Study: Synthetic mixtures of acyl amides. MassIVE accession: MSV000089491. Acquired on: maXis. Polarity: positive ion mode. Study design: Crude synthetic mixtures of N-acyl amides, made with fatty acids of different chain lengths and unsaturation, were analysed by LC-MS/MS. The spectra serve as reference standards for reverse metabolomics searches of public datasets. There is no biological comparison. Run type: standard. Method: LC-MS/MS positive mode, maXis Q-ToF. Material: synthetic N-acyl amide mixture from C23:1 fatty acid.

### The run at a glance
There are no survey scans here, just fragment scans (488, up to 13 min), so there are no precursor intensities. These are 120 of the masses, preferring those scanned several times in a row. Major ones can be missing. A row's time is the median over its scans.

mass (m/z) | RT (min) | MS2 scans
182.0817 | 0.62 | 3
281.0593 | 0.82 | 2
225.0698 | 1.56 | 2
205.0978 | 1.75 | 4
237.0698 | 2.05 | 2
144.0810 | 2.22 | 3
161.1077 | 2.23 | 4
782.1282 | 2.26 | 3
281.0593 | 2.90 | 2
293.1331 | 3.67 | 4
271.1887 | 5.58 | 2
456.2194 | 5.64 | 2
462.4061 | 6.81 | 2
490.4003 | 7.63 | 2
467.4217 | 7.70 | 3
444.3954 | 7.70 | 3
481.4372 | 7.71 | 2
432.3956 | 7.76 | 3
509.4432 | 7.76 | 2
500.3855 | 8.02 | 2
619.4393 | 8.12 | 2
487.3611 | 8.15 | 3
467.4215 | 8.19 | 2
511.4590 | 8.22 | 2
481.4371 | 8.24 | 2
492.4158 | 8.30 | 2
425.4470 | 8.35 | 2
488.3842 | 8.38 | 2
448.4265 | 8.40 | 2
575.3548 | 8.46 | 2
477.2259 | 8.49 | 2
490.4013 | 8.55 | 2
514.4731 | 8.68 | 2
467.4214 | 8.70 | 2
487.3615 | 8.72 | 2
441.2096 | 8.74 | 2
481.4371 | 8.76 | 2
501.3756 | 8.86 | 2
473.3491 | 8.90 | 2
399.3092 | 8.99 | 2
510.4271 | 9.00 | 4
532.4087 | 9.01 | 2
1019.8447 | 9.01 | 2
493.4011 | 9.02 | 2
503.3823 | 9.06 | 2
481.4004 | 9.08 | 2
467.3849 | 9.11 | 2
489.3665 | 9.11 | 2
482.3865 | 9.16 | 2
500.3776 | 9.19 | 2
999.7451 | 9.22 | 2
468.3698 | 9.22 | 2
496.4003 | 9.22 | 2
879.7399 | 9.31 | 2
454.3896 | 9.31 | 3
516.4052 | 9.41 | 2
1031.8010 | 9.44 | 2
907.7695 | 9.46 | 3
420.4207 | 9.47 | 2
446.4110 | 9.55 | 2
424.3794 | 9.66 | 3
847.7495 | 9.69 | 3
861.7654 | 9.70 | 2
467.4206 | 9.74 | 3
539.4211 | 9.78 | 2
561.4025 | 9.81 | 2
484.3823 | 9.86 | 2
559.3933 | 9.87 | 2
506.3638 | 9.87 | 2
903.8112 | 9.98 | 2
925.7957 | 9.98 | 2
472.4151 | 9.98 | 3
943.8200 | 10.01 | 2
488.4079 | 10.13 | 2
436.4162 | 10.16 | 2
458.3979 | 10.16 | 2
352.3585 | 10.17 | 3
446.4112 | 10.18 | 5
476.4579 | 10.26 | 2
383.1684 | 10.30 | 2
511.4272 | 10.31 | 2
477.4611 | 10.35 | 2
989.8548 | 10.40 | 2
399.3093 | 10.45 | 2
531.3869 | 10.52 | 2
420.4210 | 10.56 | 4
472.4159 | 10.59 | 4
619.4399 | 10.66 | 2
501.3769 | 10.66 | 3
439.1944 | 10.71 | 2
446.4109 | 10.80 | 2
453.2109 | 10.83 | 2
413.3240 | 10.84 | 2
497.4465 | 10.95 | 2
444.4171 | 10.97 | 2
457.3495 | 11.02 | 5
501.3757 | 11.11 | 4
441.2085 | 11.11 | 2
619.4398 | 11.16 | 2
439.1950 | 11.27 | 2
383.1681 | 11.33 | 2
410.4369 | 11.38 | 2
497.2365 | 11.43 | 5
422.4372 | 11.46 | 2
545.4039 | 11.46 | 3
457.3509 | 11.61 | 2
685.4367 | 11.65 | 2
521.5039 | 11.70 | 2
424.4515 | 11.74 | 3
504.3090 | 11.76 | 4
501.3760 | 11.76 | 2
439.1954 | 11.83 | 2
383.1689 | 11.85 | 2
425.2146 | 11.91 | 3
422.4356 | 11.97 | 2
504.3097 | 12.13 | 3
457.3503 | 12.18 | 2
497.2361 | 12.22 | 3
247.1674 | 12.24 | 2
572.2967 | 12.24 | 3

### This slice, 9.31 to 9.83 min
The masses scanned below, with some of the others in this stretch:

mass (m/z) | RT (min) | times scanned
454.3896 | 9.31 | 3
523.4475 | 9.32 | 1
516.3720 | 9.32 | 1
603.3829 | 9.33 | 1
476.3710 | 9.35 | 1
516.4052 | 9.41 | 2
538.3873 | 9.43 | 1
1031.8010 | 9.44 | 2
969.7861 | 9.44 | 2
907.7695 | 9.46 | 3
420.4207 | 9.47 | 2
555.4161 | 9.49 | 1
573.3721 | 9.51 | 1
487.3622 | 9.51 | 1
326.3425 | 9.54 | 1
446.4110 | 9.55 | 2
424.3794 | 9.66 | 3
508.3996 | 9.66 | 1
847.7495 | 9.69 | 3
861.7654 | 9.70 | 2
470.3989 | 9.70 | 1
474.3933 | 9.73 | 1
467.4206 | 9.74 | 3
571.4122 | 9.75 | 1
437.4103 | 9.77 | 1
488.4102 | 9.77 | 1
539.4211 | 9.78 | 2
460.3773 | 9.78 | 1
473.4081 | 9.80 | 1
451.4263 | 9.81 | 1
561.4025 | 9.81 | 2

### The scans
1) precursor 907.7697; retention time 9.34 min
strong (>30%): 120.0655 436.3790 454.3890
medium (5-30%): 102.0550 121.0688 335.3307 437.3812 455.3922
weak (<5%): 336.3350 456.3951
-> Tentative composition C54H103N2O8+. Another ion of the same compound would help confirm this. Estimated probability 0.71.
Assigned peaks:
  102.0550 = C4H8NO2+
  120.0655 = C4H10NO3+
  335.3307 = C23H43O+
  436.3790 = C27H50NO3+
  454.3890 = C27H52NO4+

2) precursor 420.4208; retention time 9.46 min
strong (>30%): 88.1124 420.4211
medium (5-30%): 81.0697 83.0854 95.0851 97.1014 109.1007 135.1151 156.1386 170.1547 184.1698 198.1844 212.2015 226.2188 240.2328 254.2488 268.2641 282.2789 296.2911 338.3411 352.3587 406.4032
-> [M+H]+ of C28H53NO; a weak lead is N-decyloctadeca-9,12-dienamide, CCCCCC=CCC=CCCCCCCCC(=O)NCCCCCCCCCC or something close to it. Estimated probability 0.52.
Ranked candidates for C28H53NO [M+H]+:
  CCCCCC=CCC=CCCCCCCCCCCCCC(=O)NCCCCC (in silico) 0.14
  N-decyloctadeca-9,12-dienamide, CCCCCC=CCC=CCCCCCCCC(=O)NCCCCCCCCCC 0.14
  something else 0.72
Assigned peaks:
  81.0697 = C6H9+
  83.0854 = C6H11+
  88.1124 = C5H14N+
  95.0851 = C7H11+
  97.1014 = C7H13+
  109.1007 = C8H13+
  156.1386 = C9H18NO+
  170.1547 = C10H20NO+
  184.1698 = C11H22NO+
  212.2015 = C13H26NO+
  240.2328 = C15H30NO+
  254.2488 = C16H32NO+
  268.2641 = C17H34NO+
  282.2789 = C18H36NO+
  338.3411 = C22H44NO+ loss of C6H10
  352.3587 = C23H46NO+ loss of C5H8
  420.4211 = C28H54NO+ precursor

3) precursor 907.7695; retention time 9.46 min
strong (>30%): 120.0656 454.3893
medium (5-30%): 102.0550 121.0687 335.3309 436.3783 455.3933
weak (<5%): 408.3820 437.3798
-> Tentatively the lipid FA 23:1 amide of threonine (C27H51NO4, [2M+H]+). Another ion of the same compound would help confirm this. Estimated probability 0.59.
Assigned peaks:
  102.0550 = C4H8NO2+
  120.0656 = C4H10NO3+
  335.3309 = C23H43O+
  436.3783 = C27H50NO3+
  454.3893 = C27H52NO4+

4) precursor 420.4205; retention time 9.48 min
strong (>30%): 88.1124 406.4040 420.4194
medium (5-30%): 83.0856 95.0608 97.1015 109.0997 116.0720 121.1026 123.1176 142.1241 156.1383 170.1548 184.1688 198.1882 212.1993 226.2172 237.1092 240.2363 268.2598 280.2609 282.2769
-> Formula candidates: C28H54NO+ 0.75. Top candidate: [M+H]+ of C28H53NO. Under C28H54NO+: assigned ions: 406.4040 C27H52NO+, 226.2172 C14H28NO+, 170.1548 C10H20NO+, 156.1383 C9H18NO+, 123.1176 C9H15+, 97.1015 C7H13+, 88.1124 C5H14N+, 83.0856 C6H11+. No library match.

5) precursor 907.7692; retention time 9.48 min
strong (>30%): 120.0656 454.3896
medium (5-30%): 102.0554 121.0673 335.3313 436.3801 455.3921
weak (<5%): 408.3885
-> Tentatively the lipid FA 23:1 amide of threonine (C27H51NO4, [2M+H]+). Another ion of the same compound would help confirm this. Estimated probability 0.58.
Assigned peaks:
  102.0554 = C4H8NO2+
  120.0656 = C4H10NO3+
  335.3313 = C23H43O+
  436.3801 = C27H50NO3+
  454.3896 = C27H52NO4+

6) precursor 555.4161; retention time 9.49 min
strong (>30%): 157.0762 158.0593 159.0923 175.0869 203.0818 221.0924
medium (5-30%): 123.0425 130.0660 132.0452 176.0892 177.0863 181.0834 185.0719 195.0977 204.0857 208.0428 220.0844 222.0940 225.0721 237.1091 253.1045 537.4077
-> Fragments with one fitting formula: 159.0923 C10H11N2+, 157.0762 C10H9N2+, 130.0660 C9H8N+. Often a marker: 159.0923 (tryptophan immonium), 130.0660 (indole methylene); isomers are possible. No formula scored well. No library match.

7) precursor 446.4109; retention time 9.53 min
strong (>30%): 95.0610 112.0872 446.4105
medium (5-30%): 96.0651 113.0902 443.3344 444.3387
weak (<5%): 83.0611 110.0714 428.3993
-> Likely formula C28H51N3O ([M+H]+, ion C28H52N3O+). Estimated probability 0.99.
Ranked candidates for C28H51N3O [M+H]+:
  C=CCCCCCCCCCCCCCCCCCCCCC(=O)NCCc1ncc[nH]1 (in silico) 0.19
  something else 0.81
Assigned peaks:
  83.0611 = C4H7N2+
  95.0610 = C5H7N2+
  110.0714 = C5H8N3+
  112.0872 = C5H10N3+
  446.4105 = C28H52N3O+ precursor

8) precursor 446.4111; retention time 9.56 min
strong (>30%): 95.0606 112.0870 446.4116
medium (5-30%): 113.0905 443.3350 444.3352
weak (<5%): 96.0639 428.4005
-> Likely formula C28H51N3O ([M+H]+, ion C28H52N3O+). Estimated probability 0.99.
Ranked candidates for C28H51N3O [M+H]+:
  C=CCCCCCCCCCCCCCCCCCCCCC(=O)NCCc1ncc[nH]1 (in silico) 0.19
  something else 0.81
Assigned peaks:
  95.0606 = C5H7N2+
  112.0870 = C5H10N3+
  446.4116 = C28H52N3O+ precursor

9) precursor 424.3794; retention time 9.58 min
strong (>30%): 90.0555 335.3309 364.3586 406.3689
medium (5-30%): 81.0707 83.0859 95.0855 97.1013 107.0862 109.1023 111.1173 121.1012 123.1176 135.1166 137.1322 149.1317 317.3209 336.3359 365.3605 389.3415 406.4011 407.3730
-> The ion is C26H50NO3+. Estimated probability 1.00.
Assigned peaks:
  81.0707 = C6H9+
  83.0859 = C6H11+
  90.0555 = C3H8NO2+
  95.0855 = C7H11+
  97.1013 = C7H13+
  107.0862 = C8H11+
  109.1023 = C8H13+
  111.1173 = C8H15+
  121.1012 = C9H13+
  123.1176 = C9H15+
  135.1166 = C10H15+
  137.1322 = C10H17+
  317.3209 = C23H41+
  335.3309 = C23H43O+ loss of C3H7NO2
  364.3586 = C24H46NO+ loss of C2H4O2
  389.3415 = C26H45O2+ loss of H2O + NH3
  406.3689 = C26H48NO2+ loss of H2O

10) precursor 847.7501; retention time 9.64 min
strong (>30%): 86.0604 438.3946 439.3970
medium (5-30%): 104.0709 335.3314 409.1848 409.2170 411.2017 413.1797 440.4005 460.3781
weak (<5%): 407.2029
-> Probably FA 23:1 amide of alanine, C26H49NO3, as [2M+H]+. Another ion of the same compound would help confirm this. Estimated probability 0.74.
Assigned peaks:
  86.0604 = C4H8NO+
  104.0709 = C4H10NO2+
  335.3314 = C23H43O+
  438.3946 = C27H52NO3+
  460.3781 = C29H50NO3+

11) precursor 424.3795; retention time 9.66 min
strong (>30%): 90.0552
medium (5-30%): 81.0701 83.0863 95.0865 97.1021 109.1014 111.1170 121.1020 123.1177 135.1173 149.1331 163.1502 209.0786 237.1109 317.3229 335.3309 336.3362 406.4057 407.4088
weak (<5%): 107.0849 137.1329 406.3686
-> C26H49NO3, seen as [M+H]+: FA 23:1 amide of alanine.
Assigned peaks:
  81.0701 = C6H9+
  83.0863 = C6H11+
  90.0552 = C3H8NO2+
  95.0865 = C7H11+
  97.1021 = C7H13+
  107.0849 = C8H11+
  109.1014 = C8H13+
  111.1170 = C8H15+
  121.1020 = C9H13+
  123.1177 = C9H15+
  135.1173 = C10H15+
  137.1329 = C10H17+
  149.1331 = C11H17+
  335.3309 = C23H43O+ loss of C3H7NO2

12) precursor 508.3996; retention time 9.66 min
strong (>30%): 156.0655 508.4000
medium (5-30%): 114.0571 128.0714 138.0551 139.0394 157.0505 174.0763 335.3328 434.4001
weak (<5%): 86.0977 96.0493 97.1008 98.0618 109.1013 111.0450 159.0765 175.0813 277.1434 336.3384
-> Formula candidates: C30H54NO5+ 0.73. Under C30H54NO5+: assigned ions: 434.4001 C28H52NO2+, 335.3328 C23H43O+, 174.0763 C7H12NO4+, 157.0505 C7H9O4+, 156.0655 C7H10NO3+, 139.0394 C7H7O3+, 138.0551 C7H8NO2+, 128.0714 C6H10NO2+, 109.1013 C8H13+. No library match. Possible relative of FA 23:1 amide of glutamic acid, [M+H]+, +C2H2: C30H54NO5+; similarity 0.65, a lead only.

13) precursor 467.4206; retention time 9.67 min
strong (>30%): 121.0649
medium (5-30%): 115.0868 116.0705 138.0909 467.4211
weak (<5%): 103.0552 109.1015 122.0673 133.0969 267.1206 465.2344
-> Tentative composition C28H55N2O3+. A better scan would help confirm this. Estimated probability 0.87.
Assigned peaks:
  115.0868 = C5H11N2O+
  116.0705 = C5H10NO2+
  121.0649 = C8H9O+
  133.0969 = C5H13N2O2+
  138.0909 = C8H12NO+
  467.4211 = C28H55N2O3+ precursor

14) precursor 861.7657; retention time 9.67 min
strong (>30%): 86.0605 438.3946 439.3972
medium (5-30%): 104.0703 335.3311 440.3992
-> Fragments with one fitting formula: 104.0703 C4H10NO2+, 86.0605 C4H8NO+. No formula scored well. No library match.

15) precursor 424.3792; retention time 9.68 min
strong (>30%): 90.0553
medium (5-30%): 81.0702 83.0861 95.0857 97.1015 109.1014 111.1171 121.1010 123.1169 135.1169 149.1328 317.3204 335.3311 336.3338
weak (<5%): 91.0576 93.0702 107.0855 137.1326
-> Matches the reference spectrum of FA 23:1 amide of alanine: C26H49NO3, ion [M+H]+.
Assigned peaks:
  81.0702 = C6H9+
  83.0861 = C6H11+
  90.0553 = C3H8NO2+
  93.0702 = C7H9+
  95.0857 = C7H11+
  97.1015 = C7H13+
  107.0855 = C8H11+
  109.1014 = C8H13+
  111.1171 = C8H15+
  121.1010 = C9H13+
  123.1169 = C9H15+
  135.1169 = C10H15+
  137.1326 = C10H17+
  149.1328 = C11H17+
  317.3204 = C23H41+
  335.3311 = C23H43O+ loss of C3H7NO2

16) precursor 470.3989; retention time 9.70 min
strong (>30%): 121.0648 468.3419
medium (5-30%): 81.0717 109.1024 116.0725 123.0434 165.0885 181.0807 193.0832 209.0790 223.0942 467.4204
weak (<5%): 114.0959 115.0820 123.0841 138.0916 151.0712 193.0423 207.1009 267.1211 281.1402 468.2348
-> Tentative composition C31H52NO2+. Another ion of the same compound would help confirm this. Much of the strong signal is not assigned to this ion.

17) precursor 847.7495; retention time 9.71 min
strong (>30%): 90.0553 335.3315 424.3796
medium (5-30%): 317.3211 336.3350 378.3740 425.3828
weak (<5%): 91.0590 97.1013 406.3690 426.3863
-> Probably FA 23:1 amide of alanine, C26H49NO3, as [2M+H]+. Another ion of the same compound would help confirm this. Estimated probability 0.72.
Assigned peaks:
  90.0553 = C3H8NO2+
  317.3211 = C23H41+
  335.3315 = C23H43O+
  378.3740 = C25H48NO+
  424.3796 = C26H50NO3+

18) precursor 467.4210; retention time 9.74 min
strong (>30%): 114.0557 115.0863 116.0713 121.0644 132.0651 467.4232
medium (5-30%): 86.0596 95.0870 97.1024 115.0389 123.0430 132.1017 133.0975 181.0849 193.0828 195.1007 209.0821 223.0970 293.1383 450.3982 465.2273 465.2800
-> The ion is C28H55N2O3+. Estimated probability 0.91.
Assigned peaks:
  86.0596 = C4H8NO+
  114.0557 = C5H8NO2+
  115.0389 = C5H7O3+
  115.0863 = C5H11N2O+
  116.0713 = C5H10NO2+
  121.0644 = C8H9O+
  132.0651 = C5H10NO3+
  132.1017 = C6H14NO2+
  133.0975 = C5H13N2O2+
  467.4232 = C28H55N2O3+ precursor

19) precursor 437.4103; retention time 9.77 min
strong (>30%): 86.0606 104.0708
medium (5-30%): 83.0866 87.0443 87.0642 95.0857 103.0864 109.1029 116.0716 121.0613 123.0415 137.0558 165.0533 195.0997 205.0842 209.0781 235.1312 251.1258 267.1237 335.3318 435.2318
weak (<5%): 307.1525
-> Formula candidates: C27H53N2O2+ 0.80. Top candidate: [M+H]+ of C27H52N2O2. Under C27H53N2O2+: assigned product ions: 335.3318 C23H43O+, 116.0716 C5H10NO2+, 104.0708 C4H10NO2+, 103.0864 C4H11N2O+, 95.0857 C7H11+, 87.0443 C4H7O2+, 86.0606 C4H8NO+, 83.0866 C6H11+. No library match.

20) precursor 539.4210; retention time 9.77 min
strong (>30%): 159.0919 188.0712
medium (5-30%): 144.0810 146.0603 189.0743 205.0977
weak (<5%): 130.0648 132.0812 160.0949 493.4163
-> The ion is C34H55N2O3+. Estimated probability 1.00.
Assigned peaks:
  144.0810 = C10H10N+
  146.0603 = C9H8NO+
  159.0919 = C10H11N2+
  188.0712 = C11H10NO2+
  205.0977 = C11H13N2O2+

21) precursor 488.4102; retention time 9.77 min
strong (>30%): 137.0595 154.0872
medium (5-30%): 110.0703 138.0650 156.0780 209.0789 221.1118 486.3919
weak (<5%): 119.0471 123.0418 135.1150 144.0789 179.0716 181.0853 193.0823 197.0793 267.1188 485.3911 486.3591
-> Tentatively the lipid FA 23:1 amide of dopamine (C31H53NO3, [M+H]+). Estimated probability 0.52.
Assigned peaks:
  137.0595 = C8H9O2+
  154.0872 = C8H12NO2+
  179.0716 = C10H11O3+
  181.0853 = C10H13O3+

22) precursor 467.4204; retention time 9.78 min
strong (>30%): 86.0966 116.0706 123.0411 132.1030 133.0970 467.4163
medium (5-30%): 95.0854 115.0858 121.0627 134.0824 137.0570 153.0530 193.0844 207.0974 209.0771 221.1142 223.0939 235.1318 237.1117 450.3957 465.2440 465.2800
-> Tentative composition C28H55N2O3+. A better scan would help confirm this. Estimated probability 0.89.
Assigned peaks:
  86.0966 = C5H12N+
  95.0854 = C7H11+
  116.0706 = C5H10NO2+
  132.1030 = C6H14NO2+
  133.0970 = C5H13N2O2+
  134.0824 = C5H12NO3+
  450.3957 = C28H52NO3+ loss of NH3
  467.4163 = C28H55N2O3+ precursor

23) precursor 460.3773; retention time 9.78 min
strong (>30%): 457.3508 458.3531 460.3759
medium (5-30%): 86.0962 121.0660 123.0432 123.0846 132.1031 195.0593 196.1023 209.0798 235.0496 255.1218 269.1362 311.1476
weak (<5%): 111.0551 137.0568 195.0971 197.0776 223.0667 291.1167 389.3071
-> Tentative composition C27H51NNaO3+. Another ion of the same compound would help confirm this.

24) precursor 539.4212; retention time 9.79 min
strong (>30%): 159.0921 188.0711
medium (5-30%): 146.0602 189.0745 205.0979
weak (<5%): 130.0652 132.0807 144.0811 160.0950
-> The ion is C34H55N2O3+. Estimated probability 1.00.
Assigned peaks:
  130.0652 = C9H8N+
  132.0807 = C9H10N+
  146.0602 = C9H8NO+
  159.0921 = C10H11N2+
  188.0711 = C11H10NO2+
  205.0979 = C11H13N2O2+

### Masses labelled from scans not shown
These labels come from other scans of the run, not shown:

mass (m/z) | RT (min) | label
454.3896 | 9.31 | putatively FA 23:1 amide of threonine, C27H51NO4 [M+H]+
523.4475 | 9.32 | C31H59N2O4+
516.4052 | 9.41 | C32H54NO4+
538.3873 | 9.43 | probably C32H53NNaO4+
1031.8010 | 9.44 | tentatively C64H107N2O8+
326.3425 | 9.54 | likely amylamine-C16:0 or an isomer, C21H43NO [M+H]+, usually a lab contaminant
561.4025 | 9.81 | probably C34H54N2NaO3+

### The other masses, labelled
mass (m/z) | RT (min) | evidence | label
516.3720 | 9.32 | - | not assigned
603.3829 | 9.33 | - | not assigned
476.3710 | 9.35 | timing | probably [M+Na]+ of the molecule that gives 454.3896 (putatively FA 23:1 amide of threonine)
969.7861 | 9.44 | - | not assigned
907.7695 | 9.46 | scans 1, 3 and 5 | tentatively FA 23:1 amide of threonine, C27H51NO4 [2M+H]+
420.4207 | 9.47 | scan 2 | tentatively N-decyloctadeca-9,12-dienamide or an isomer, C28H53NO [M+H]+
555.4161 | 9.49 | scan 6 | not assigned
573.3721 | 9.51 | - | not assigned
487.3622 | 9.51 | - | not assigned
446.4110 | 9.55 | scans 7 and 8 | probably C28H51N3O [M+H]+
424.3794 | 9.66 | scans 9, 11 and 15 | putatively FA 23:1 amide of alanine, C26H49NO3 [M+H]+
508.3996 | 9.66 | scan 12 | not assigned
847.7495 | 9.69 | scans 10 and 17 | likely FA 23:1 amide of alanine, C26H49NO3 [2M+H]+
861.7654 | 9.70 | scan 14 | not assigned
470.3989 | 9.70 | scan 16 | tentatively C31H52NO2+ (the spectrum may be mixed)
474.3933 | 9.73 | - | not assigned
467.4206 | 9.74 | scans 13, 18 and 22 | tentatively C28H55N2O3+
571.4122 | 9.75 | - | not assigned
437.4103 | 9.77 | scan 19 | not assigned
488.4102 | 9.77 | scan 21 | tentatively FA 23:1 amide of dopamine, C31H53NO3 [M+H]+
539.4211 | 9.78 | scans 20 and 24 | C34H55N2O3+
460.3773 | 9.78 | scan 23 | tentatively C27H51NNaO3+
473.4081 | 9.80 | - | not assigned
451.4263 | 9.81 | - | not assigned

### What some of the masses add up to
- At 9.31 min, 2 masses probably come from one molecule, putatively FA 23:1 amide of threonine (C27H51NO4): 454.3896 [M+H]+ and 476.3710 [M+Na]+.